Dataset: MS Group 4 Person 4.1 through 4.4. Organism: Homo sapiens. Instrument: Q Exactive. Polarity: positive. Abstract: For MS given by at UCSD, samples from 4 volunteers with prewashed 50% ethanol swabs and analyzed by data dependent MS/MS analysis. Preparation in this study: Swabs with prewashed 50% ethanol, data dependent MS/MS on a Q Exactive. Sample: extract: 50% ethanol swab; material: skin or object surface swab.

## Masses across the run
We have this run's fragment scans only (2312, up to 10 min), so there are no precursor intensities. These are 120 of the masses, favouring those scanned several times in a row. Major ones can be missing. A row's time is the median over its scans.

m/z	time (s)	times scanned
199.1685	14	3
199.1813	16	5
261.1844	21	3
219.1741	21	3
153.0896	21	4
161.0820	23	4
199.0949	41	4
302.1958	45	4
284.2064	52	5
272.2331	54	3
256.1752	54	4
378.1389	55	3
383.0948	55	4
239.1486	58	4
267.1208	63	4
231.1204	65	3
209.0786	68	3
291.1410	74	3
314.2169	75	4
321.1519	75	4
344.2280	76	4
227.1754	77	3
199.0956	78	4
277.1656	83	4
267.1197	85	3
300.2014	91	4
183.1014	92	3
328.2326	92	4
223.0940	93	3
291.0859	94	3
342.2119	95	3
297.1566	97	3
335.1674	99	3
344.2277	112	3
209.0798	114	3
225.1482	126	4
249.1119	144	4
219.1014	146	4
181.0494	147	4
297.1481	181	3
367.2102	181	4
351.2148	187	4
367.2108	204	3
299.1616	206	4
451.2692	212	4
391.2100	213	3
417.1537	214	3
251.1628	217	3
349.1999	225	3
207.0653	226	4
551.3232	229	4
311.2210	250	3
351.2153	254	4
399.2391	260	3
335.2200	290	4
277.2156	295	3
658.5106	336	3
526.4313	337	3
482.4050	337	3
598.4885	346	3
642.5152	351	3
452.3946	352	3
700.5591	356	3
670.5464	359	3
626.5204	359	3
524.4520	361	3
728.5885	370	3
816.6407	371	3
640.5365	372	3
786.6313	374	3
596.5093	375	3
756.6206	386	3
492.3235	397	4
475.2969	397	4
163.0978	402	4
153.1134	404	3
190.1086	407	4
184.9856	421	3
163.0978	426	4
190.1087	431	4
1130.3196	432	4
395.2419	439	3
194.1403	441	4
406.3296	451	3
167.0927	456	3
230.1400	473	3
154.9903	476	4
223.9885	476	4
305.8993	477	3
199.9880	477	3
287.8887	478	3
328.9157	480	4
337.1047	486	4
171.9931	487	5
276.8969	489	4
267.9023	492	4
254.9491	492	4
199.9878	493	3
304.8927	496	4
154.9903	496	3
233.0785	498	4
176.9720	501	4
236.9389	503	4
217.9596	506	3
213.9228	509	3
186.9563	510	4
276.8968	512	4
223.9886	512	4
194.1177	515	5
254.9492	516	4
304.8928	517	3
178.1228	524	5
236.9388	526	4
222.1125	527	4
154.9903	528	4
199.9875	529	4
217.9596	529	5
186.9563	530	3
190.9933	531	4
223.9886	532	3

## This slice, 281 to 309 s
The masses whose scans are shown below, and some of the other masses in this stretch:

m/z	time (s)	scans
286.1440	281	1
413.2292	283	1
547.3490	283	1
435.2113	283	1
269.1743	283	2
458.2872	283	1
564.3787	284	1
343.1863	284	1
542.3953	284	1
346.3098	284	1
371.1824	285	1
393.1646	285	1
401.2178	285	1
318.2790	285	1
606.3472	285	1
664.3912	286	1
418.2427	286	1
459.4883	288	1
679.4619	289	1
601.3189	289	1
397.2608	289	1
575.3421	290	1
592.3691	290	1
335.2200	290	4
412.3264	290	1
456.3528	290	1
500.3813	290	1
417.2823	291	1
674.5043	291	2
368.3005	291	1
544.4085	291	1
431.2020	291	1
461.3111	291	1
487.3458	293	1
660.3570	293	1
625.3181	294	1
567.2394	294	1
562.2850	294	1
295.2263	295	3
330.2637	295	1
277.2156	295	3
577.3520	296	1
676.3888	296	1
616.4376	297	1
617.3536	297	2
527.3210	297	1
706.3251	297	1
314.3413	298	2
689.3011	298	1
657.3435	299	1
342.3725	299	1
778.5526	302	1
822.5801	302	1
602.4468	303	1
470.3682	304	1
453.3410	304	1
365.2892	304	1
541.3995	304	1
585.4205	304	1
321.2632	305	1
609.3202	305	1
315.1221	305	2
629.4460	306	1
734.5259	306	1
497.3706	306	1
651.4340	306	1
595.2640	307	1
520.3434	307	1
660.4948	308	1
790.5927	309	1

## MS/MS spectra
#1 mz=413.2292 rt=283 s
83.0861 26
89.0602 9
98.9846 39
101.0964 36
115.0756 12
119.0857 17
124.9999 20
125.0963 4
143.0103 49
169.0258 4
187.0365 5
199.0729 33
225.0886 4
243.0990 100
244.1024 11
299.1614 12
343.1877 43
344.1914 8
Ion C18H38O8P+, likely [M+H]+ of C18H37O8P; structure open. Estimated probability 0.87. Class: Organic phosphoric acids and derivatives.
Structure candidates for C18H37O8P [M+H]+, most likely first:
0.07 bis(2-butoxyethyl) 2-(4-oxobutoxy)ethyl phosphate, CCCCOCCOP(=O)(OCCOCCCC)OCCOCCCC=O
0.07 CCCCOCCOP(=O)(OCCOCCCC)OCCOCCC(C)=O (in silico)
0.86 something else
Annotated peaks:
83.0861 C6H11+
89.0602 C4H9O2+
98.9846 H4O4P+
101.0964 C6H13O+
115.0756 C6H11O2+
119.0857 C9H11+
124.9999 C2H6O4P+
143.0103 C2H8O5P+
169.0258 C4H10O5P+
187.0365 C4H12O6P+
199.0729 C6H16O5P+
225.0886 C8H18O5P+ (loss of C10H20O3)
243.0990 C8H20O6P+ (loss of C10H18O2)
299.1614 C12H28O6P+ (loss of C6H10O2)
343.1877 C14H32O7P+ (loss of C4H6O)

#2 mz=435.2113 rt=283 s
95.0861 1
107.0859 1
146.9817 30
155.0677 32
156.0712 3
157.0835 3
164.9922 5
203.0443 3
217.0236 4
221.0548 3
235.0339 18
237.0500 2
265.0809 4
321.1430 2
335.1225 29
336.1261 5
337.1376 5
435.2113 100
Comes out with scan 1, and together they fit one molecule, C18H37O8P, as [M+H]+ there and [M+Na]+ here. That would make the ion C18H37NaO8P+.
Annotated peaks:
146.9817 C2H5NaO4P+
155.0677 C6H12NaO3+
157.0835 C6H14NaO3+
164.9922 C2H7NaO5P+
203.0443 C6H13NaO4P+
217.0236 C6H11NaO5P+
221.0548 C6H15NaO5P+
235.0339 C6H13NaO6P+
237.0500 C6H15NaO6P+ (loss of C12H22O2)
321.1430 C12H27NaO6P+ (loss of C6H10O2)
335.1225 C12H25NaO7P+ (loss of C6H12O)
337.1376 C12H27NaO7P+ (loss of C6H10O)
435.2113 C18H37NaO8P+ (precursor)

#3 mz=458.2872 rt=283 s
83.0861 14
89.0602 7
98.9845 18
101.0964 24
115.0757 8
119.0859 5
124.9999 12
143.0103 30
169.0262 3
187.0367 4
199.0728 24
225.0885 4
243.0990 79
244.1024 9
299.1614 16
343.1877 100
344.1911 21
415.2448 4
Small ions: 115.0757 C6H11O2+, 101.0964 C6H13O+, 89.0602 C4H9O2+, 83.0861 C6H11+. Tentative formulas, best first: C20H45NO8P+, score 0.13.

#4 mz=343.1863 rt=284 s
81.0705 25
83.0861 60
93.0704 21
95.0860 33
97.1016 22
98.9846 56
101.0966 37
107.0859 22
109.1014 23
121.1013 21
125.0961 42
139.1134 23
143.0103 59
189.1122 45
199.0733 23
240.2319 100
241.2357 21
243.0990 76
Small ions: 125.0961 C8H13O+, 121.1013 C9H13+, 109.1014 C8H13+, 107.0859 C8H11+, 101.0966 C6H13O+, 97.1016 C7H13+, 95.0860 C7H11+, 93.0704 C7H9+, 83.0861 C6H11+, 81.0705 C6H9+.

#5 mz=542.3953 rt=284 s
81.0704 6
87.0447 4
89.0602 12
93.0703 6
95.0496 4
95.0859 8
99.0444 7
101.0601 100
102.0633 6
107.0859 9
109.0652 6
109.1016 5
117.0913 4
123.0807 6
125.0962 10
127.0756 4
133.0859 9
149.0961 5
Small ions: 125.0962 C8H13O+, 123.0807 C8H11O+, 109.0652 C7H9O+, 107.0859 C8H11+, 101.0601 C5H9O2+, 99.0444 C5H7O2+, 95.0859 C7H11+, 93.0703 C7H9+, 89.0602 C4H9O2+, 81.0704 C6H9+. Tentative formulas, best first: C32H52N3O4+, score 0.40.

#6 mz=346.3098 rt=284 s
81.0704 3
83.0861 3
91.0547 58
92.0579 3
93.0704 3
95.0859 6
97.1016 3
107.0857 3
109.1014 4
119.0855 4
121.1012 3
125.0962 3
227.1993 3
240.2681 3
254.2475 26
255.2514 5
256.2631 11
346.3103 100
Ion C23H40NO+, likely [M]+ of C23H40NO; structure open. Estimated probability 0.82. Class: Benzene and substituted derivatives.
Structure candidates for C23H40NO [M]+, most likely first:
0.25 CC(=O)CCCCCCCCCCCC[N+](C)(C)Cc1ccccc1
0.75 something else
Annotated peaks:
81.0704 C6H9+
83.0861 C6H11+
91.0547 C7H7+
93.0704 C7H9+
95.0859 C7H11+
97.1016 C7H13+
107.0857 C8H11+
109.1014 C8H13+
119.0855 C9H11+
121.1012 C9H13+
125.0962 C8H13O+
240.2681 C16H34N+ (loss of C7H6O)
254.2475 C16H32NO+ (loss of C7H8)
256.2631 C16H34NO+ (loss of C7H6)
346.3103 C23H40NO+ (precursor)

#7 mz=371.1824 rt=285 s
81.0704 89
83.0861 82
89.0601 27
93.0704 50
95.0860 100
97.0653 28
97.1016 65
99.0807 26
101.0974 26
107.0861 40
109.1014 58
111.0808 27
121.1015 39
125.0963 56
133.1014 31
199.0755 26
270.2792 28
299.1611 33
Ion formula probably C20H28NaO5+. Estimated probability 0.59.
Annotated peaks:
81.0704 C6H9+
83.0861 C6H11+
93.0704 C7H9+
95.0860 C7H11+
97.0653 C6H9O+
97.1016 C7H13+
99.0807 C6H11O+
107.0861 C8H11+
109.1014 C8H13+
111.0808 C7H11O+
121.1015 C9H13+
125.0963 C8H13O+
199.0755 C13H11O2+
299.1611 C17H24NaO3+ (loss of C3H4O2)

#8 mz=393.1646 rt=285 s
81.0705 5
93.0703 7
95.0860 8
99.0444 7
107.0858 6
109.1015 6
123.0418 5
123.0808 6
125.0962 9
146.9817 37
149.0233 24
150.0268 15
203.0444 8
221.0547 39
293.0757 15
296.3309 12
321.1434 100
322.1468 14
Small ions: 125.0962 C8H13O+, 123.0808 C8H11O+, 109.1015 C8H13+, 107.0858 C8H11+, 99.0444 C5H7O2+, 95.0860 C7H11+, 93.0703 C7H9+, 81.0705 C6H9+. Tentative formulas, best first: C15H31NaO8P+, score 0.22.

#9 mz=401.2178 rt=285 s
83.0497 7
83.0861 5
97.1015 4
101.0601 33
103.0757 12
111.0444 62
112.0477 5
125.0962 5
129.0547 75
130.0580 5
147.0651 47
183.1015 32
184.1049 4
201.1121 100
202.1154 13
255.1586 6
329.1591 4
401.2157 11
Composition C20H33O8+; not identified further. Estimated probability 1.00. Class: Carboxylic acids and derivatives.
Annotated peaks:
83.0497 C5H7O+
83.0861 C6H11+
101.0601 C5H9O2+
103.0757 C5H11O2+
111.0444 C6H7O2+
125.0962 C8H13O+
129.0547 C6H9O3+
147.0651 C6H11O4+
183.1015 C10H15O3+
201.1121 C10H17O4+
255.1586 C14H23O4+ (loss of C6H10O4)
329.1591 C16H25O7+ (loss of C4H8O)
401.2157 C20H33O8+ (precursor)

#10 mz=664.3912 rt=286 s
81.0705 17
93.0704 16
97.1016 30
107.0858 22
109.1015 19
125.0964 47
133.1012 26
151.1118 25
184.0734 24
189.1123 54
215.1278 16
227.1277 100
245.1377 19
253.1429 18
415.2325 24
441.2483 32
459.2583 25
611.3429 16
Ion C32H58NO13+, likely [M+NH4]+ of C32H54O13; structure open. Estimated probability 0.98.
Annotated peaks:
81.0705 C6H9+
93.0704 C7H9+
97.1016 C7H13+
107.0858 C8H11+
109.1015 C8H13+
125.0964 C8H13O+
151.1118 C10H15O+
189.1123 C9H17O4+
215.1278 C11H19O4+
227.1277 C12H19O4+
245.1377 C12H21O5+
253.1429 C14H21O4+
415.2325 C21H35O8+
441.2483 C23H37O8+
459.2583 C23H39O9+
611.3429 C32H51O11+ (loss of 2 H2O + NH3)

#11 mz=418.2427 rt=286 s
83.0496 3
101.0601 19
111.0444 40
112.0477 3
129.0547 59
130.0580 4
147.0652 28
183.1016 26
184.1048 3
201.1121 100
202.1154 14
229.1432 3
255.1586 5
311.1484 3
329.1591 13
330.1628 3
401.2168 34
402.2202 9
Ion formula probably C20H36NO8+. Another ion of the same compound would help confirm this. Estimated probability 0.89.
Annotated peaks:
101.0601 C5H9O2+
111.0444 C6H7O2+
129.0547 C6H9O3+
147.0652 C6H11O4+
183.1016 C10H15O3+
201.1121 C10H17O4+
255.1586 C14H23O4+ (loss of C6H13NO4)
329.1591 C16H25O7+ (loss of C4H11NO)
401.2168 C20H33O8+ (loss of NH3)

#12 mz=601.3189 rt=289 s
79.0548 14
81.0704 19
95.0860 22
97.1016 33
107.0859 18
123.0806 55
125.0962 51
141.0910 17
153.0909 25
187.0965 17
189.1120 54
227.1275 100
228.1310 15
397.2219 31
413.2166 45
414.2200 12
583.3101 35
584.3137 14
Ion C30H49O12+, likely [M+H]+ of C30H48O12; structure open. Estimated probability 0.93.
Annotated peaks:
79.0548 C6H7+
81.0704 C6H9+
95.0860 C7H11+
97.1016 C7H13+
107.0859 C8H11+
123.0806 C8H11O+
125.0962 C8H13O+
141.0910 C8H13O2+
153.0909 C9H13O2+
187.0965 C9H15O4+
189.1120 C9H17O4+
227.1275 C12H19O4+
397.2219 C21H33O7+
413.2166 C21H33O8+ (loss of C9H16O4)
583.3101 C30H47O11+ (loss of H2O)

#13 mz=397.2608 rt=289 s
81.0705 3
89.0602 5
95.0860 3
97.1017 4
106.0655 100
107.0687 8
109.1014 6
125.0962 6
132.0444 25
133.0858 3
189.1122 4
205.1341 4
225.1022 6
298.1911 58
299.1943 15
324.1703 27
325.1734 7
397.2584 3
Ion C23H33N4O2+, likely [M+H]+ of C23H32N4O2; structure open. Estimated probability 0.78. Class: Benzene and substituted derivatives.
Structure candidates for C23H32N4O2 [M+H]+, most likely first:
0.43 CCCCNC(=O)Nc1ccc(Cc2ccc(NC(=O)NCCCC)cc2)cc1
0.05 CC(C)CNC(=O)Nc1ccc(Cc2ccc(NC(=O)NCC(C)C)cc2)cc1
0.52 something else
Annotated peaks:
106.0655 C7H8N+
109.1014 C8H13+
125.0962 C8H13O+
132.0444 C8H6NO+
205.1341 C12H17N2O+ (loss of C11H16N2O)
225.1022 C14H13N2O+ (loss of C9H20N2O)
298.1911 C18H24N3O+ (loss of C5H9NO)
324.1703 C19H22N3O2+ (loss of C4H11N)
397.2584 C23H33N4O2+ (precursor)

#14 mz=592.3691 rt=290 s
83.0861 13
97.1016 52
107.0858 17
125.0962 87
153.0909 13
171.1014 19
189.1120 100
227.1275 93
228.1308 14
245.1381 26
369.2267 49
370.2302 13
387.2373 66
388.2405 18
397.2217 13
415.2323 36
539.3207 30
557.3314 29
Ion C29H54NO11+, likely [M+NH4]+ of C29H50O11; structure open. Estimated probability 1.00.
Annotated peaks:
83.0861 C6H11+
97.1016 C7H13+
107.0858 C8H11+
125.0962 C8H13O+
153.0909 C9H13O2+
171.1014 C9H15O3+
189.1120 C9H17O4+
227.1275 C12H19O4+
245.1381 C12H21O5+
369.2267 C20H33O6+
387.2373 C20H35O7+
415.2323 C21H35O8+ (loss of C8H19NO3)
539.3207 C29H47O9+ (loss of 2 H2O + NH3)
557.3314 C29H49O10+ (loss of H2O + NH3)

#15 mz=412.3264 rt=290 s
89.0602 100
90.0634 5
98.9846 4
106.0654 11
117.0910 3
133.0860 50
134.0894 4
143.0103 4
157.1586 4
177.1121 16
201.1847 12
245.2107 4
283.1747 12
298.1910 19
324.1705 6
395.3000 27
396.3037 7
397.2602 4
Ion C20H46NO7+, likely [M+NH4]+ of C20H42O7; structure open. Estimated probability 0.98. Class: Organooxygen compounds.
Structure candidates for C20H42O7 [M+NH4]+, most likely first:
0.38 CCCCCCCCOCCOCCOCCOCCOCCOCCO
0.04 CCCCC(CC)COCCOCCOCCOCCOCCOCCO
0.58 something else
Annotated peaks:
89.0602 C4H9O2+
157.1586 C10H21O+
177.1121 C8H17O4+
201.1847 C12H25O2+
283.1747 C12H27O7+ (loss of C8H19N)
395.3000 C20H43O7+ (loss of NH3)

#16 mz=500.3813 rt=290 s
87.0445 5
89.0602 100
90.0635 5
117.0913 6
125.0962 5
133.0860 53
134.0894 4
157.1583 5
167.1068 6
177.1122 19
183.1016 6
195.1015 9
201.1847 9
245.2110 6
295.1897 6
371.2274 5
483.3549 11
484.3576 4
Ion C24H54NO9+, likely [M+NH4]+ of C24H50O9; structure open. Estimated probability 0.95. Class: Organooxygen compounds.
Structure candidates for C24H50O9 [M+NH4]+, most likely first:
0.47 CCCCCCCCOCCOCCOCCOCCOCCOCCOCCOCCO
0.05 CCCCC(CC)COCCOCCOCCOCCOCCOCCOCCOCCO
0.48 something else
Annotated peaks:
87.0445 C4H7O2+
89.0602 C4H9O2+
117.0913 C6H13O2+
125.0962 C8H13O+
157.1583 C10H21O+
167.1068 C10H15O2+
177.1122 C8H17O4+
183.1016 C10H15O3+
195.1015 C11H15O3+
201.1847 C12H25O2+
245.2110 C14H29O3+
371.2274 C16H35O9+ (loss of C8H19N)
483.3549 C24H51O9+ (loss of NH3)

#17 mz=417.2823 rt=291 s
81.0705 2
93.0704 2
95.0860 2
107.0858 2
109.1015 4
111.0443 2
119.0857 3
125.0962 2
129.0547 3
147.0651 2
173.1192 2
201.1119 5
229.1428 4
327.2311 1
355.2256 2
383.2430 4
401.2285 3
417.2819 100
Comes out with scan 15, and together they fit one molecule, C20H42O7, as [M+NH4]+ there and [M+Na]+ here. That would make the ion C20H42NaO7+.
Annotated peaks:
81.0705 C6H9+
93.0704 C7H9+
95.0860 C7H11+
107.0858 C8H11+
109.1015 C8H13+
111.0443 C6H7O2+
119.0857 C9H11+
125.0962 C8H13O+
129.0547 C6H9O3+
147.0651 C6H11O4+
201.1119 C10H17O4+
229.1428 C12H21O4+
417.2819 C20H42NaO7+ (precursor)

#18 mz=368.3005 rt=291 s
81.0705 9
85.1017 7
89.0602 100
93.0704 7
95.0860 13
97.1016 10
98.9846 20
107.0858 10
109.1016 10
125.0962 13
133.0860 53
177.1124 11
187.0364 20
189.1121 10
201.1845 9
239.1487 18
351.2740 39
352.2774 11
Ion C18H42NO6+, likely [M+NH4]+ of C18H38O6; structure open. Estimated probability 0.98. Class: Organooxygen compounds.
Structure candidates for C18H38O6 [M+NH4]+, most likely first:
0.36 3,6,9,12,15-Pentaoxatricosan-1-ol, CCCCCCCCOCCOCCOCCOCCOCCO
0.64 something else
Annotated peaks:
81.0705 C6H9+
85.1017 C6H13+
89.0602 C4H9O2+
93.0704 C7H9+
95.0860 C7H11+
97.1016 C7H13+
107.0858 C8H11+
109.1016 C8H13+
125.0962 C8H13O+
177.1124 C8H17O4+
189.1121 C9H17O4+
201.1845 C12H25O2+
239.1487 C10H23O6+ (loss of C8H19N)
351.2740 C18H39O6+ (loss of NH3)

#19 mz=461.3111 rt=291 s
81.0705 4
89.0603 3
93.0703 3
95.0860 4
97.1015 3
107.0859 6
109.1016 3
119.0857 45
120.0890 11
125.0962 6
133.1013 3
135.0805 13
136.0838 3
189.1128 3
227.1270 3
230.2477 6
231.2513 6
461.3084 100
Small ions: 135.0805 C9H11O+, 125.0962 C8H13O+, 119.0857 C9H11+, 109.1016 C8H13+, 107.0859 C8H11+, 97.1015 C7H13+, 95.0860 C7H11+, 93.0703 C7H9+, 89.0603 C4H9O2+, 81.0705 C6H9+.

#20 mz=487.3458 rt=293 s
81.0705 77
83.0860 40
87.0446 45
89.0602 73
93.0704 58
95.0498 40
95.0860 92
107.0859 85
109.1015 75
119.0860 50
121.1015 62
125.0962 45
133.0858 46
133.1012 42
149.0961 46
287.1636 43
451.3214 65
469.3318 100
Small ions: 149.0961 C10H13O+, 125.0962 C8H13O+, 121.1015 C9H13+, 119.0860 C9H11+, 109.1015 C8H13+, 107.0859 C8H11+, 95.0860 C7H11+, 95.0498 C6H7O+, 93.0704 C7H9+, 89.0602 C4H9O2+, 87.0446 C4H7O2+, 83.0860 C6H11+, 81.0705 C6H9+.

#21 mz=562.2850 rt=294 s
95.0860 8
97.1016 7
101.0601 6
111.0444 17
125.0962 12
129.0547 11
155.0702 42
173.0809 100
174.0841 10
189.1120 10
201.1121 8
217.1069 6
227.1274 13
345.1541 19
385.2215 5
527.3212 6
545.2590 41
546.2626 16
Ion C26H44NO12+, likely [M+NH4]+ of C26H40O12; structure open. Estimated probability 0.77.
Annotated peaks:
95.0860 C7H11+
97.1016 C7H13+
101.0601 C5H9O2+
111.0444 C6H7O2+
125.0962 C8H13O+
129.0547 C6H9O3+
155.0702 C8H11O3+
173.0809 C8H13O4+
189.1120 C9H17O4+
201.1121 C10H17O4+
217.1069 C10H17O5+
227.1274 C12H19O4+
345.1541 C16H25O8+
385.2215 C20H33O7+ (loss of C6H11NO5)
545.2590 C26H41O12+ (loss of NH3)

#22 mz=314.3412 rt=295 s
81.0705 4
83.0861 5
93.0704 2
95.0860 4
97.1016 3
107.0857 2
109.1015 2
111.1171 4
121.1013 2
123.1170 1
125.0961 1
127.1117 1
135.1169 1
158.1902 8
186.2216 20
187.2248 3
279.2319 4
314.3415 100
Ion formula probably C20H44NO+. Estimated probability 0.82.
Annotated peaks:
81.0705 C6H9+
83.0861 C6H11+
95.0860 C7H11+
97.1016 C7H13+
109.1015 C8H13+
111.1171 C8H15+
123.1170 C9H15+
127.1117 C8H15O+
158.1902 C10H24N+ (loss of C10H20O)
186.2216 C12H28N+ (loss of C8H16O)
314.3415 C20H44NO+ (precursor)

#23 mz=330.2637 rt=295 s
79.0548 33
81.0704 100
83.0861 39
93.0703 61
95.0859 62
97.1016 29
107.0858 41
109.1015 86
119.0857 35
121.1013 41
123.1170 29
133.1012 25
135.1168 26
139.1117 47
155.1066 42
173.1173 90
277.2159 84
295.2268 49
Composition C18H36NO4+; not identified further. Estimated probability 1.00.
Annotated peaks:
79.0548 C6H7+
81.0704 C6H9+
83.0861 C6H11+
93.0703 C7H9+
95.0859 C7H11+
97.1016 C7H13+
107.0858 C8H11+
109.1015 C8H13+
119.0857 C9H11+
121.1013 C9H13+
123.1170 C9H15+
135.1168 C10H15+
139.1117 C9H15O+ (loss of C9H21NO3)
155.1066 C9H15O2+ (loss of C9H21NO2)
173.1173 C9H17O3+ (loss of C9H19NO)
277.2159 C18H29O2+ (loss of 2 H2O + NH3)
295.2268 C18H31O3+ (loss of H2O + NH3)

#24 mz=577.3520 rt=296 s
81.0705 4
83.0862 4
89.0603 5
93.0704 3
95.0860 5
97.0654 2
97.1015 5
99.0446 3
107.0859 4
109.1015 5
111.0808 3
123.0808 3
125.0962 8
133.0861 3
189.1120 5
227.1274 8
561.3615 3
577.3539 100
Small ions: 125.0962 C8H13O+, 123.0808 C8H11O+, 111.0808 C7H11O+, 109.1015 C8H13+, 107.0859 C8H11+, 99.0446 C5H7O2+, 97.1015 C7H13+, 97.0654 C6H9O+, 95.0860 C7H11+, 93.0704 C7H9+, 89.0603 C4H9O2+, 83.0862 C6H11+, 81.0705 C6H9+.

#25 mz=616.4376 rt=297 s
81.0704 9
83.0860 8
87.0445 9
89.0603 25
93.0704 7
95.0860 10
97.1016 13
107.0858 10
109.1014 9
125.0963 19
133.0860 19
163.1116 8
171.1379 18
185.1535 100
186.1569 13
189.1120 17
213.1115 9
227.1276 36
Small ions: 171.1379 C10H19O2+, 163.1116 C11H15O+, 125.0963 C8H13O+, 109.1014 C8H13+, 107.0858 C8H11+, 97.1016 C7H13+, 95.0860 C7H11+, 93.0704 C7H9+, 89.0603 C4H9O2+, 87.0445 C4H7O2+, 83.0860 C6H11+, 81.0704 C6H9+.

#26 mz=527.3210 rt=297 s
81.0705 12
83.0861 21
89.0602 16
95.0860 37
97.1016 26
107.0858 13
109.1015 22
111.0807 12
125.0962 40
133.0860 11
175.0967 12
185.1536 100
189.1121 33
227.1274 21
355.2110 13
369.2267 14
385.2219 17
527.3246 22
Level 4: C28H47O9+.
Annotated peaks:
81.0705 C6H9+
83.0861 C6H11+
89.0602 C4H9O2+
95.0860 C7H11+
97.1016 C7H13+
107.0858 C8H11+
109.1015 C8H13+
111.0807 C7H11O+
125.0962 C8H13O+
175.0967 C8H15O4+
185.1536 C11H21O2+
189.1121 C9H17O4+
227.1274 C12H19O4+
355.2110 C19H31O6+ (loss of C9H16O3)
369.2267 C20H33O6+ (loss of C8H14O3)
385.2219 C20H33O7+ (loss of C8H14O2)
527.3246 C28H47O9+ (precursor)

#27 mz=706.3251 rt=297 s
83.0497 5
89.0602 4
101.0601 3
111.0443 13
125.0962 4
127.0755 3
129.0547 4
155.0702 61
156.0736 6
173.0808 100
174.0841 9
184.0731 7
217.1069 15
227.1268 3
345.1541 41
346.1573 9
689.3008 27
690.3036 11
Ion C32H52NO16+, likely [M+NH4]+ of C32H48O16; structure open. Estimated probability 0.94.
Structure candidates for C32H48O16 [M+NH4]+, most likely first:
0.16 O=C1CCCCC(=O)OCCOC(=O)CCCCC(=O)OCCOC(=O)CCCCC(=O)OCCOC(=O)CCCCC(=O)OCCO1 (in silico)
0.03 CC1CC(=O)OC(C)CC(=O)OC(C)CC(=O)OC(C)CC(=O)OC(C)CC(=O)OC(C)CC(=O)OC(C)CC(=O)OC(C)CC(=O)O1
0.81 something else
Annotated peaks:
83.0497 C5H7O+
111.0443 C6H7O2+
129.0547 C6H9O3+
155.0702 C8H11O3+
173.0808 C8H13O4+
217.1069 C10H17O5+
345.1541 C16H25O8+
689.3008 C32H49O16+ (loss of NH3)

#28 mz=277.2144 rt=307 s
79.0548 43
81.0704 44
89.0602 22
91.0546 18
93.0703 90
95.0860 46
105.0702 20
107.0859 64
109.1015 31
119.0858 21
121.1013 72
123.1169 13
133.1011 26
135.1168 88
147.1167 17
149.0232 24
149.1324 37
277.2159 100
Composition C18H29O2+; not identified further. Estimated probability 1.00.
Annotated peaks:
79.0548 C6H7+ (loss of C12H22O2)
81.0704 C6H9+ (loss of C12H20O2)
91.0546 C7H7+ (loss of C11H22O2)
93.0703 C7H9+ (loss of C11H20O2)
95.0860 C7H11+ (loss of C11H18O2)
105.0702 C8H9+ (loss of C10H20O2)
107.0859 C8H11+ (loss of C10H18O2)
109.1015 C8H13+ (loss of C10H16O2)
119.0858 C9H11+ (loss of C9H18O2)
121.1013 C9H13+ (loss of C9H16O2)
123.1169 C9H15+ (loss of C9H14O2)
135.1168 C10H15+ (loss of C8H14O2)
147.1167 C11H15+ (loss of C7H14O2)
149.1324 C11H17+ (loss of C7H12O2)
277.2159 C18H29O2+ (precursor)

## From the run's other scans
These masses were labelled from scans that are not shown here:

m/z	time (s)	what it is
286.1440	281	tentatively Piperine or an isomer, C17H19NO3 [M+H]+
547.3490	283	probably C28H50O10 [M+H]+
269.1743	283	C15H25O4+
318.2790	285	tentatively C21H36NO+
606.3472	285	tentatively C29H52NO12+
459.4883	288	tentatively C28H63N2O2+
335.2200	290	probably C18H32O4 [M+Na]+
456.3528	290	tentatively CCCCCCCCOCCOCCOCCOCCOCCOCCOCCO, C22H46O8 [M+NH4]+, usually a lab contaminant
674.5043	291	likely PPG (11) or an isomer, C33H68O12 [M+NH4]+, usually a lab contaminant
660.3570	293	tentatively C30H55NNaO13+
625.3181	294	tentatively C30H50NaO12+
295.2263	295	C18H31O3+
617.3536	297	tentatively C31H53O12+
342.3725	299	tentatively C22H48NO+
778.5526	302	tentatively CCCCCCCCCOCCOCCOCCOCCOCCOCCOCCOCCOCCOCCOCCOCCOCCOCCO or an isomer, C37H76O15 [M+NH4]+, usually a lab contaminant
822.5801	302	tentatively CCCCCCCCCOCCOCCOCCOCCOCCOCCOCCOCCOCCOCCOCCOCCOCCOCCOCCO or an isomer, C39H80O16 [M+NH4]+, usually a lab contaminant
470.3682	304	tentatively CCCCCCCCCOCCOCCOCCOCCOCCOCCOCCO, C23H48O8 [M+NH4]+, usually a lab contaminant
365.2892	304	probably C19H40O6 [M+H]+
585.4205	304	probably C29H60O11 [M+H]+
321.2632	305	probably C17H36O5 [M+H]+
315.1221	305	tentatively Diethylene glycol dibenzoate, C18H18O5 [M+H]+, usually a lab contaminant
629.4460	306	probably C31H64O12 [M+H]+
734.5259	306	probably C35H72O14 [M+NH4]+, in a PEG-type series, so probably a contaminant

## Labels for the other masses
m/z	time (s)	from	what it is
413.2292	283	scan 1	probably C18H37O8P [M+H]+
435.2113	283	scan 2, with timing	probably [M+Na]+ of the molecule that gives 413.2292 (C18H37O8P)
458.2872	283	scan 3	unknown
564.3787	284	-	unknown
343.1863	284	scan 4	unknown
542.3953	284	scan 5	unknown
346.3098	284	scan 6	probably C23H40NO [M]+
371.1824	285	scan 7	tentatively C20H28NaO5+
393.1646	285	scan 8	unknown
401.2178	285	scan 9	C20H33O8+
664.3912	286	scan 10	probably C32H54O13 [M+NH4]+
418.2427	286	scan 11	tentatively C20H36NO8+
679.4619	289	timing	probably [M+Na]+ of the molecule that gives 674.5043 (likely PPG (11) or an isomer), usually a lab contaminant
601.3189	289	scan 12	probably C30H48O12 [M+H]+
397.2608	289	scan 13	probably C23H32N4O2 [M+H]+
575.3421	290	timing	probably [M+H]+ of the molecule that gives 592.3691 (C29H50O11)
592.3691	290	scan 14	probably C29H50O11 [M+NH4]+
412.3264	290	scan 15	probably C20H42O7 [M+NH4]+
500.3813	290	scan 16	probably C24H50O9 [M+NH4]+
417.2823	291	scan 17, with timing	probably [M+Na]+ of the molecule that gives 412.3264 (C20H42O7)
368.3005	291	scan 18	probably C18H38O6 [M+NH4]+
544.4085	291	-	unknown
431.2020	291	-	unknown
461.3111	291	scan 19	unknown
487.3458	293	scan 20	unknown
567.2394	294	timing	probably [M+Na]+ of the molecule that gives 562.2850 (C26H40O12)
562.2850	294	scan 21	probably C26H40O12 [M+NH4]+
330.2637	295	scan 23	C18H36NO4+
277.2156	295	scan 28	C18H29O2+
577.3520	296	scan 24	unknown
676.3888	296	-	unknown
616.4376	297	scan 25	unknown
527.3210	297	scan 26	C28H47O9+
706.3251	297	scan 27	probably C32H48O16 [M+NH4]+
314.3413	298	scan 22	tentatively C20H44NO+
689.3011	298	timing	probably [M+H]+ of the molecule that gives 706.3251 (C32H48O16)
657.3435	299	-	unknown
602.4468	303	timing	probably [M+NH4]+ of the molecule that gives 585.4205 (C29H60O11)
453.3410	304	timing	probably [M+H]+ of the molecule that gives 470.3682 (tentatively CCCCCCCCCOCCOCCOCCOCCOCCOCCOCCO), usually a lab contaminant
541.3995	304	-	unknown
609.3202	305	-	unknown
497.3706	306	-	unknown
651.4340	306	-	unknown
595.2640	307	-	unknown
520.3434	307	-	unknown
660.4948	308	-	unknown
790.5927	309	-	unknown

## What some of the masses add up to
- At 283 s, 2 masses probably come from one molecule, C18H37O8P: 413.2292 [M+H]+ and 435.2113 [M+Na]+.
- At 290 s, 2 masses probably come from one molecule, C29H50O11: 592.3691 [M+NH4]+ and 575.3421 [M+H]+.
- At 290 s, 2 masses probably come from one molecule, C20H42O7: 412.3264 [M+NH4]+ and 417.2823 [M+Na]+.
- At 291 s, 2 masses probably come from one molecule, likely PPG (11) or an isomer (C33H68O12), usually a lab contaminant: 674.5043 [M+NH4]+ and 679.4619 [M+Na]+.
- At 294 s, 2 masses probably come from one molecule, C26H40O12: 562.2850 [M+NH4]+ and 567.2394 [M+Na]+.
- At 297 s, 2 masses probably come from one molecule, C32H48O16: 706.3251 [M+NH4]+ and 689.3011 [M+H]+.
- At 304 s, 2 masses probably come from one molecule, tentatively CCCCCCCCCOCCOCCOCCOCCOCCOCCOCCO (C23H48O8), usually a lab contaminant: 470.3682 [M+NH4]+ and 453.3410 [M+H]+.
- At 304 s, 2 masses probably come from one molecule, C29H60O11: 585.4205 [M+H]+ and 602.4468 [M+NH4]+.